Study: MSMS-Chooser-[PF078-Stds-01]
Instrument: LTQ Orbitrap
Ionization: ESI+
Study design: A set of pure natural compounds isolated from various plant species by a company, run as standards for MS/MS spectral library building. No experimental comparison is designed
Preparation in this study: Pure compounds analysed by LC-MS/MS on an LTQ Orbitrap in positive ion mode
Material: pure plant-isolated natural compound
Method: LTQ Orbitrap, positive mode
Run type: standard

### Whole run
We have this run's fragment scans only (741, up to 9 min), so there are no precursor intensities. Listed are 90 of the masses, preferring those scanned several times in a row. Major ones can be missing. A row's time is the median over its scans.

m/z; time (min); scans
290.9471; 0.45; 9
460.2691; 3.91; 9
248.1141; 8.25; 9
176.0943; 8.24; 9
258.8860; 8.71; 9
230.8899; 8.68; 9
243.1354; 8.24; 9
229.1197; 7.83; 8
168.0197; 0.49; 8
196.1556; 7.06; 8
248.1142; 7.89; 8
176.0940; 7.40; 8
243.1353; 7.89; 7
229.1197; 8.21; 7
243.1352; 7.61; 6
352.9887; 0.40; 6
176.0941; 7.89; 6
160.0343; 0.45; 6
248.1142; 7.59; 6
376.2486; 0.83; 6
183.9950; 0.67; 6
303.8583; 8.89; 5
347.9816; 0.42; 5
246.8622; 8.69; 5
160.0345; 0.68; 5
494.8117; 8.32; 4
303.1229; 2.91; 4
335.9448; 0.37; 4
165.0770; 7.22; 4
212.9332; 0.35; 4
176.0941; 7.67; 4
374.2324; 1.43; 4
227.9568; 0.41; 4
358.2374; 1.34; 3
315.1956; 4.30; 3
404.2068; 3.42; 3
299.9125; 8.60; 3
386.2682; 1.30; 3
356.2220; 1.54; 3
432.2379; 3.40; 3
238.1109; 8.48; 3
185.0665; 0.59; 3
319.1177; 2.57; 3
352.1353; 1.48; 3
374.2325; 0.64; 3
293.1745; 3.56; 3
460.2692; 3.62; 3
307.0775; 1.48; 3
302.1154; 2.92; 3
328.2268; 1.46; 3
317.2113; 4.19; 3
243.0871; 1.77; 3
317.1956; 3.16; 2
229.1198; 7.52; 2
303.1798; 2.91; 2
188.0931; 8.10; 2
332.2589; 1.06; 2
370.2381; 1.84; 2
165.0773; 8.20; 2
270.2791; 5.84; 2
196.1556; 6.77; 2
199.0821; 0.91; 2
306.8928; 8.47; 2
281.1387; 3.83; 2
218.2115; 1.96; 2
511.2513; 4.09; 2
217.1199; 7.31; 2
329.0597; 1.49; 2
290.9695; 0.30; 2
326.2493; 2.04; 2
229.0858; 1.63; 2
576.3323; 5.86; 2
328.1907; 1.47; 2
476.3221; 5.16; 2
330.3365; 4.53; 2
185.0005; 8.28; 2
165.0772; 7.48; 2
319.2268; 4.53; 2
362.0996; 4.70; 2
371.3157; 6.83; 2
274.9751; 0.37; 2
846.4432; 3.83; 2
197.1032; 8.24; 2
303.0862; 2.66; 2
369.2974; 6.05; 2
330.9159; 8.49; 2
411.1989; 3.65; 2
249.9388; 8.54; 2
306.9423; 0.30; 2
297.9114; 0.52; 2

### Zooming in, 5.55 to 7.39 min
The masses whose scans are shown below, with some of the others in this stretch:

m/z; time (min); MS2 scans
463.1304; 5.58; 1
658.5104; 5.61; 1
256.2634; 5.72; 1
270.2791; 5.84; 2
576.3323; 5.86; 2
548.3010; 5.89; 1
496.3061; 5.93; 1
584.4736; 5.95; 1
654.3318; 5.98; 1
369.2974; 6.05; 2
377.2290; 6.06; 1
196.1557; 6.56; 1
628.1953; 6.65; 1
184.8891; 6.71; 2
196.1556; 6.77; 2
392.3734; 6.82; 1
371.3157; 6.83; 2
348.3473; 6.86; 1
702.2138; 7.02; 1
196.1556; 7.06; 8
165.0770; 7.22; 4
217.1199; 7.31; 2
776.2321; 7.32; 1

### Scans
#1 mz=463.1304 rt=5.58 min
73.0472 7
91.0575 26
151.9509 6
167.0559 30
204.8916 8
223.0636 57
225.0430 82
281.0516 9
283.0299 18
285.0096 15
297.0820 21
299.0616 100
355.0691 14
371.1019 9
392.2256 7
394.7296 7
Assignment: Likely siloxane background ion. Confidence 0.92.

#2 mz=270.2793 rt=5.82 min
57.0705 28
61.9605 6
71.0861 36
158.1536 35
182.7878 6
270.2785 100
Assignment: C17H36NO+; most likely C17H35NO as [M+H]+. No structure assigned. Confidence 0.97.
Chance of each structure for C17H35NO [M+H]+:
- N,N-bis(2-ethylhexyl)formamide, CCCCC(CC)CN(C=O)CC(CC)CCCC (0.28)
- N,N-dioctylformamide, CCCCCCCCN(C=O)CCCCCCCC (0.06)
- N-octylnonanamide, CCCCCCCCNC(=O)CCCCCCCC (0.04)
- other (0.62)
Peak formulas, by exact mass:
- 57.0705 C4H9+
- 71.0861 C5H11+
- 158.1536 C9H20NO+
- 270.2785 C17H36NO+ (precursor)

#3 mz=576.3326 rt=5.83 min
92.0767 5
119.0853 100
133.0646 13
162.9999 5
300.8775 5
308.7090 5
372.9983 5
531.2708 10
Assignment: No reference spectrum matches. Candidate ion formulas, none certain: C35H46NO6+, score 0.22; C28H51NO9P+, score 0.10. Fragments with one fitting formula: 119.0853 C9H11+.

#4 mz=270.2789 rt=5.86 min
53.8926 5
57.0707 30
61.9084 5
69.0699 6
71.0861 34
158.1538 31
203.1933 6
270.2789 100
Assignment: C17H36NO+; most likely C17H35NO as [M+H]+. No structure assigned. Confidence 0.96.
Chance of each structure for C17H35NO [M+H]+:
- N,N-bis(2-ethylhexyl)formamide, CCCCC(CC)CN(C=O)CC(CC)CCCC (0.28)
- N,N-dioctylformamide, CCCCCCCCN(C=O)CCCCCCCC (0.06)
- N-octylnonanamide, CCCCCCCCNC(=O)CCCCCCCC (0.04)
- other (0.62)
Peak formulas, by exact mass:
- 57.0707 C4H9+
- 69.0699 C5H9+
- 71.0861 C5H11+
- 158.1538 C9H20NO+
- 270.2789 C17H36NO+ (precursor)

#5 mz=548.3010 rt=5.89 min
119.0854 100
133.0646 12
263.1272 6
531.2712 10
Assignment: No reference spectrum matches. Candidate ion formulas, none certain: C33H42NO6+, score 0.52; C26H47NO9P+, score 0.22. Under C33H42NO6+: assigned ions: 531.2712 C33H39O6+, 263.1272 C15H19O4+, 133.0646 C9H9O+, 119.0854 C9H11+.

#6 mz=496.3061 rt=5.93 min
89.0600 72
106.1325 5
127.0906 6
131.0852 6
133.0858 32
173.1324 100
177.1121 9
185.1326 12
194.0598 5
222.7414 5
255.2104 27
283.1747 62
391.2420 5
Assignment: Ion formula probably C30H42NO5+. Confidence 0.61.
Peak formulas, by exact mass:
- 131.0852 C10H11+
- 173.1324 C13H17+
- 185.1326 C14H17+
- 194.0598 C13H8NO+
- 255.2104 C19H27+

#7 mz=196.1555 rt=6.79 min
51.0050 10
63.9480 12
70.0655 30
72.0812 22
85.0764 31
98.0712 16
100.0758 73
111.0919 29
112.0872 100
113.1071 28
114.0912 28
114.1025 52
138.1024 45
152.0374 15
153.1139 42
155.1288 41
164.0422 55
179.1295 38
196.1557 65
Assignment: The ion is C9H18N5+. Confidence 0.94.
Peak formulas, by exact mass:
- 70.0655 C4H8N+
- 72.0812 C4H10N+
- 85.0764 C4H9N2+
- 98.0712 C4H8N3+ (loss of C5H10N2)
- 111.0919 C6H11N2+ (loss of C3H7N3)
- 112.0872 C5H10N3+ (loss of C4H8N2)
- 113.1071 C6H13N2+ (loss of C3H5N3)
- 114.1025 C5H12N3+ (loss of C4H6N2)
- 138.1024 C7H12N3+ (loss of C2H6N2)
- 153.1139 C7H13N4+ (loss of C2H5N)
- 155.1288 C7H15N4+ (loss of C2H3N)
- 179.1295 C9H15N4+ (loss of NH3)
- 196.1557 C9H18N5+ (precursor)

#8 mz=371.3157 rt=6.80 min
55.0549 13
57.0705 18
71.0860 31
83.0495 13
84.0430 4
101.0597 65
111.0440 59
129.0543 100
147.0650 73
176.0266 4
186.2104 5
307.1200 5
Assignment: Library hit: Di(2-ethylhexyl) adipate; C22H42O4; [M+H]+; CCCCC(CC)COC(=O)CCCCC(=O)OCC(CC)CCCC.
Peak formulas, by exact mass:
- 55.0549 C4H7+
- 57.0705 C4H9+
- 71.0860 C5H11+
- 83.0495 C5H7O+
- 101.0597 C5H9O2+
- 111.0440 C6H7O2+
- 129.0543 C6H9O3+
- 147.0650 C6H11O4+

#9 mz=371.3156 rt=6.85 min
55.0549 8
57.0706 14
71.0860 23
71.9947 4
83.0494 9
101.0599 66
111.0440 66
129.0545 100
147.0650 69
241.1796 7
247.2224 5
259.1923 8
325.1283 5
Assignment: [M+H]+, C22H42O4, CCCCC(CC)COC(=O)CCCCC(=O)OCC(CC)CCCC, Di(2-ethylhexyl) adipate [level 2].
Peak formulas, by exact mass:
- 55.0549 C4H7+
- 57.0706 C4H9+
- 71.0860 C5H11+
- 83.0494 C5H7O+
- 101.0599 C5H9O2+
- 111.0440 C6H7O2+
- 129.0545 C6H9O3+
- 147.0650 C6H11O4+
- 241.1796 C14H25O3+

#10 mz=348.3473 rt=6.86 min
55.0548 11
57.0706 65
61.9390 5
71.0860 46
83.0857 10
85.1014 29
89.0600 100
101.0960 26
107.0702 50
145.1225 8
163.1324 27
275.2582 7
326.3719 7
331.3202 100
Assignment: C20H46NO3+; most likely C20H42O3 as [M+NH4]+. No structure assigned. Confidence 0.98.
Chance of each structure for C20H42O3 [M+NH4]+:
- 1-[2-(2-butoxyethoxy)ethoxy]dodecane, CCCCCCCCCCCCOCCOCCOCCCC (0.44)
- other (0.56)
Peak formulas, by exact mass:
- 55.0548 C4H7+
- 57.0706 C4H9+
- 71.0860 C5H11+
- 83.0857 C6H11+
- 85.1014 C6H13+
- 101.0960 C6H13O+
- 107.0702 C4H11O3+
- 145.1225 C8H17O2+
- 163.1324 C8H19O3+
- 275.2582 C16H35O3+ (loss of C4H11N)
- 331.3202 C20H43O3+ (loss of NH3)

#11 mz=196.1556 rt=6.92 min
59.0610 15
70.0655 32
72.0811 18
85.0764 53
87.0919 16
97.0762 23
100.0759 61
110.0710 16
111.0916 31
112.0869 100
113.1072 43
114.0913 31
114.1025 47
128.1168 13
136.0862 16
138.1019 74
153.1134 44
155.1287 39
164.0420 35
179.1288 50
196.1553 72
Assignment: The ion is C9H18N5+. Confidence 0.99.
Peak formulas, by exact mass:
- 59.0610 C2H7N2+
- 70.0655 C4H8N+
- 72.0811 C4H10N+
- 85.0764 C4H9N2+
- 87.0919 C4H11N2+
- 97.0762 C5H9N2+ (loss of C4H9N3)
- 110.0710 C5H8N3+ (loss of C4H10N2)
- 111.0916 C6H11N2+ (loss of C3H7N3)
- 112.0869 C5H10N3+ (loss of C4H8N2)
- 113.1072 C6H13N2+ (loss of C3H5N3)
- 114.1025 C5H12N3+ (loss of C4H6N2)
- 136.0862 C7H10N3+ (loss of C2H8N2)
- 138.1019 C7H12N3+ (loss of C2H6N2)
- 153.1134 C7H13N4+ (loss of C2H5N)
- 155.1287 C7H15N4+ (loss of C2H3N)
- 179.1288 C9H15N4+ (loss of NH3)
- 196.1553 C9H18N5+ (precursor)

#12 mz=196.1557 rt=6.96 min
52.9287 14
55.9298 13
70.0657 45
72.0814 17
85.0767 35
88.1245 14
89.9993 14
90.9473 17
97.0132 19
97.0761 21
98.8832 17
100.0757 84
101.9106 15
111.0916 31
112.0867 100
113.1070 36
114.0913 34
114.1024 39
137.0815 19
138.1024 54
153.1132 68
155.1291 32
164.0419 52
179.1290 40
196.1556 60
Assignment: The ion is C9H18N5+. Confidence 0.99.
Peak formulas, by exact mass:
- 70.0657 C4H8N+
- 72.0814 C4H10N+
- 85.0767 C4H9N2+
- 97.0761 C5H9N2+ (loss of C4H9N3)
- 111.0916 C6H11N2+ (loss of C3H7N3)
- 112.0867 C5H10N3+ (loss of C4H8N2)
- 113.1070 C6H13N2+ (loss of C3H5N3)
- 114.1024 C5H12N3+ (loss of C4H6N2)
- 137.0815 C6H9N4+ (loss of C3H9N)
- 138.1024 C7H12N3+ (loss of C2H6N2)
- 153.1132 C7H13N4+ (loss of C2H5N)
- 155.1291 C7H15N4+ (loss of C2H3N)
- 179.1290 C9H15N4+ (loss of NH3)
- 196.1556 C9H18N5+ (precursor)

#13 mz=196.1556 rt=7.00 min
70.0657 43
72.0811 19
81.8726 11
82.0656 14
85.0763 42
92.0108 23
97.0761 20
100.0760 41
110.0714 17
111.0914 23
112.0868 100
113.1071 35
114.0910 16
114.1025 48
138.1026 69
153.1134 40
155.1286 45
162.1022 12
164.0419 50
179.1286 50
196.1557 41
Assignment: The ion is C9H18N5+. Confidence 0.99.
Peak formulas, by exact mass:
- 70.0657 C4H8N+
- 72.0811 C4H10N+
- 82.0656 C5H8N+
- 85.0763 C4H9N2+
- 97.0761 C5H9N2+ (loss of C4H9N3)
- 110.0714 C5H8N3+ (loss of C4H10N2)
- 111.0914 C6H11N2+ (loss of C3H7N3)
- 112.0868 C5H10N3+ (loss of C4H8N2)
- 113.1071 C6H13N2+ (loss of C3H5N3)
- 114.1025 C5H12N3+ (loss of C4H6N2)
- 138.1026 C7H12N3+ (loss of C2H6N2)
- 153.1134 C7H13N4+ (loss of C2H5N)
- 155.1286 C7H15N4+ (loss of C2H3N)
- 179.1286 C9H15N4+ (loss of NH3)
- 196.1557 C9H18N5+ (precursor)

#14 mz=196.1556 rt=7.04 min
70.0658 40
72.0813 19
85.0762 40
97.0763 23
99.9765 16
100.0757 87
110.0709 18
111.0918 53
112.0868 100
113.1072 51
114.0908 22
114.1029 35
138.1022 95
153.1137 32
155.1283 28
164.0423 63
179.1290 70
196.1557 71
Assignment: The ion is C9H18N5+. Confidence 0.99.
Peak formulas, by exact mass:
- 70.0658 C4H8N+
- 72.0813 C4H10N+
- 85.0762 C4H9N2+
- 97.0763 C5H9N2+ (loss of C4H9N3)
- 110.0709 C5H8N3+ (loss of C4H10N2)
- 111.0918 C6H11N2+ (loss of C3H7N3)
- 112.0868 C5H10N3+ (loss of C4H8N2)
- 113.1072 C6H13N2+ (loss of C3H5N3)
- 114.1029 C5H12N3+ (loss of C4H6N2)
- 138.1022 C7H12N3+ (loss of C2H6N2)
- 153.1137 C7H13N4+ (loss of C2H5N)
- 155.1283 C7H15N4+ (loss of C2H3N)
- 179.1290 C9H15N4+ (loss of NH3)
- 196.1557 C9H18N5+ (precursor)

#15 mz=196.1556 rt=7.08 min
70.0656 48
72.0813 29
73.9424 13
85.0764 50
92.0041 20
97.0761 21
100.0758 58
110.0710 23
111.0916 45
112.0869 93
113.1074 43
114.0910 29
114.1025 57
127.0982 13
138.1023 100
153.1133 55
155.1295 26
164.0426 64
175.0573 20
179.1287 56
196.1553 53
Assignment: The ion is C9H18N5+. Confidence 0.99.
Peak formulas, by exact mass:
- 70.0656 C4H8N+
- 72.0813 C4H10N+
- 85.0764 C4H9N2+
- 97.0761 C5H9N2+ (loss of C4H9N3)
- 110.0710 C5H8N3+ (loss of C4H10N2)
- 111.0916 C6H11N2+ (loss of C3H7N3)
- 112.0869 C5H10N3+ (loss of C4H8N2)
- 113.1074 C6H13N2+ (loss of C3H5N3)
- 114.1025 C5H12N3+ (loss of C4H6N2)
- 127.0982 C5H11N4+ (loss of C4H7N)
- 138.1023 C7H12N3+ (loss of C2H6N2)
- 153.1133 C7H13N4+ (loss of C2H5N)
- 155.1295 C7H15N4+ (loss of C2H3N)
- 179.1287 C9H15N4+ (loss of NH3)
- 196.1553 C9H18N5+ (precursor)

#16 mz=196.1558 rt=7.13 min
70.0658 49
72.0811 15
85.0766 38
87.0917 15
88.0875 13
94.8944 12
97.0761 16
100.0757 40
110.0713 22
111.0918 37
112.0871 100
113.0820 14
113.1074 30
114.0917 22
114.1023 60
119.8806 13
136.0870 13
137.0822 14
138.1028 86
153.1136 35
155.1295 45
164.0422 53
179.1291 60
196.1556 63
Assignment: The ion is C9H18N5+. Confidence 0.99.
Peak formulas, by exact mass:
- 70.0658 C4H8N+
- 72.0811 C4H10N+
- 85.0766 C4H9N2+
- 87.0917 C4H11N2+
- 88.0875 C3H10N3+
- 97.0761 C5H9N2+ (loss of C4H9N3)
- 110.0713 C5H8N3+ (loss of C4H10N2)
- 111.0918 C6H11N2+ (loss of C3H7N3)
- 112.0871 C5H10N3+ (loss of C4H8N2)
- 113.0820 C4H9N4+ (loss of C5H9N)
- 113.1074 C6H13N2+ (loss of C3H5N3)
- 114.1023 C5H12N3+ (loss of C4H6N2)
- 136.0870 C7H10N3+ (loss of C2H8N2)
- 137.0822 C6H9N4+ (loss of C3H9N)
- 138.1028 C7H12N3+ (loss of C2H6N2)
- 153.1136 C7H13N4+ (loss of C2H5N)
- 155.1295 C7H15N4+ (loss of C2H3N)
- 179.1291 C9H15N4+ (loss of NH3)
- 196.1556 C9H18N5+ (precursor)

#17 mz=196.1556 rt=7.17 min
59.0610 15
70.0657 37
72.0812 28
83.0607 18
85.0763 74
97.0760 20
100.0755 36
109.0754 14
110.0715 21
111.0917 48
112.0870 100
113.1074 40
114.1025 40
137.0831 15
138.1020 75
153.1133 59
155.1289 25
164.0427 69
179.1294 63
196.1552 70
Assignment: The ion is C9H18N5+. Confidence 0.99.
Peak formulas, by exact mass:
- 59.0610 C2H7N2+
- 70.0657 C4H8N+
- 72.0812 C4H10N+
- 83.0607 C4H7N2+
- 85.0763 C4H9N2+
- 97.0760 C5H9N2+ (loss of C4H9N3)
- 109.0754 C6H9N2+ (loss of C3H9N3)
- 110.0715 C5H8N3+ (loss of C4H10N2)
- 111.0917 C6H11N2+ (loss of C3H7N3)
- 112.0870 C5H10N3+ (loss of C4H8N2)
- 113.1074 C6H13N2+ (loss of C3H5N3)
- 114.1025 C5H12N3+ (loss of C4H6N2)
- 137.0831 C6H9N4+ (loss of C3H9N)
- 138.1020 C7H12N3+ (loss of C2H6N2)
- 153.1133 C7H13N4+ (loss of C2H5N)
- 155.1289 C7H15N4+ (loss of C2H3N)
- 179.1294 C9H15N4+ (loss of NH3)
- 196.1552 C9H18N5+ (precursor)

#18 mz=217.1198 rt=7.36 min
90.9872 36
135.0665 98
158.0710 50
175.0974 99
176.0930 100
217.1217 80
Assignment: The ion is C10H13N6+. Confidence 0.93.
Peak formulas, by exact mass:
- 135.0665 C6H7N4+ (loss of C4H6N2)
- 158.0710 C9H8N3+ (loss of CH5N3)
- 175.0974 C9H11N4+ (loss of CH2N2)
- 176.0930 C8H10N5+ (loss of C2H3N)
- 217.1217 C10H13N6+ (precursor)

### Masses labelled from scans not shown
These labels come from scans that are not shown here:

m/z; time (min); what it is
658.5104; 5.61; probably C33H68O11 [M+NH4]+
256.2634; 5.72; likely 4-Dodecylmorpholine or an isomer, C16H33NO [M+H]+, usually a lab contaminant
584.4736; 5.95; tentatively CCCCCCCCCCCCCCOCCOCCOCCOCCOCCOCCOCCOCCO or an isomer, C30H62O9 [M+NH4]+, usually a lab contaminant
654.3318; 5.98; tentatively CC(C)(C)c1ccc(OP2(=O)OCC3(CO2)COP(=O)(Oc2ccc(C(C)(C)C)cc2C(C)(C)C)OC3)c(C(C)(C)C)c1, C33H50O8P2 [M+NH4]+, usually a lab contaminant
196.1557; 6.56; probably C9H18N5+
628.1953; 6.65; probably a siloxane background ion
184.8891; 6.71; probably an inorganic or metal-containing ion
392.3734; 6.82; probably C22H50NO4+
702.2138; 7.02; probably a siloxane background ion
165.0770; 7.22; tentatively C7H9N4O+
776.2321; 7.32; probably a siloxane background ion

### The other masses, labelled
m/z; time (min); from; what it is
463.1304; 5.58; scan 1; probably a siloxane background ion
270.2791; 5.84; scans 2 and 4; probably C17H35NO [M+H]+
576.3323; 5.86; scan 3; unlabelled
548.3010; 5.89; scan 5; unlabelled
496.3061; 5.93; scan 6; tentatively C30H42NO5+
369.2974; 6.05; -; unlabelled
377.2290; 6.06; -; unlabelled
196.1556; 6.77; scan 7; C9H18N5+
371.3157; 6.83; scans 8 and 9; putatively Di(2-ethylhexyl) adipate, C22H42O4 [M+H]+, usually a lab contaminant
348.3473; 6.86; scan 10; probably C20H42O3 [M+NH4]+
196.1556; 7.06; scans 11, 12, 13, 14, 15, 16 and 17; C9H18N5+
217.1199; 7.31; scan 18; C10H13N6+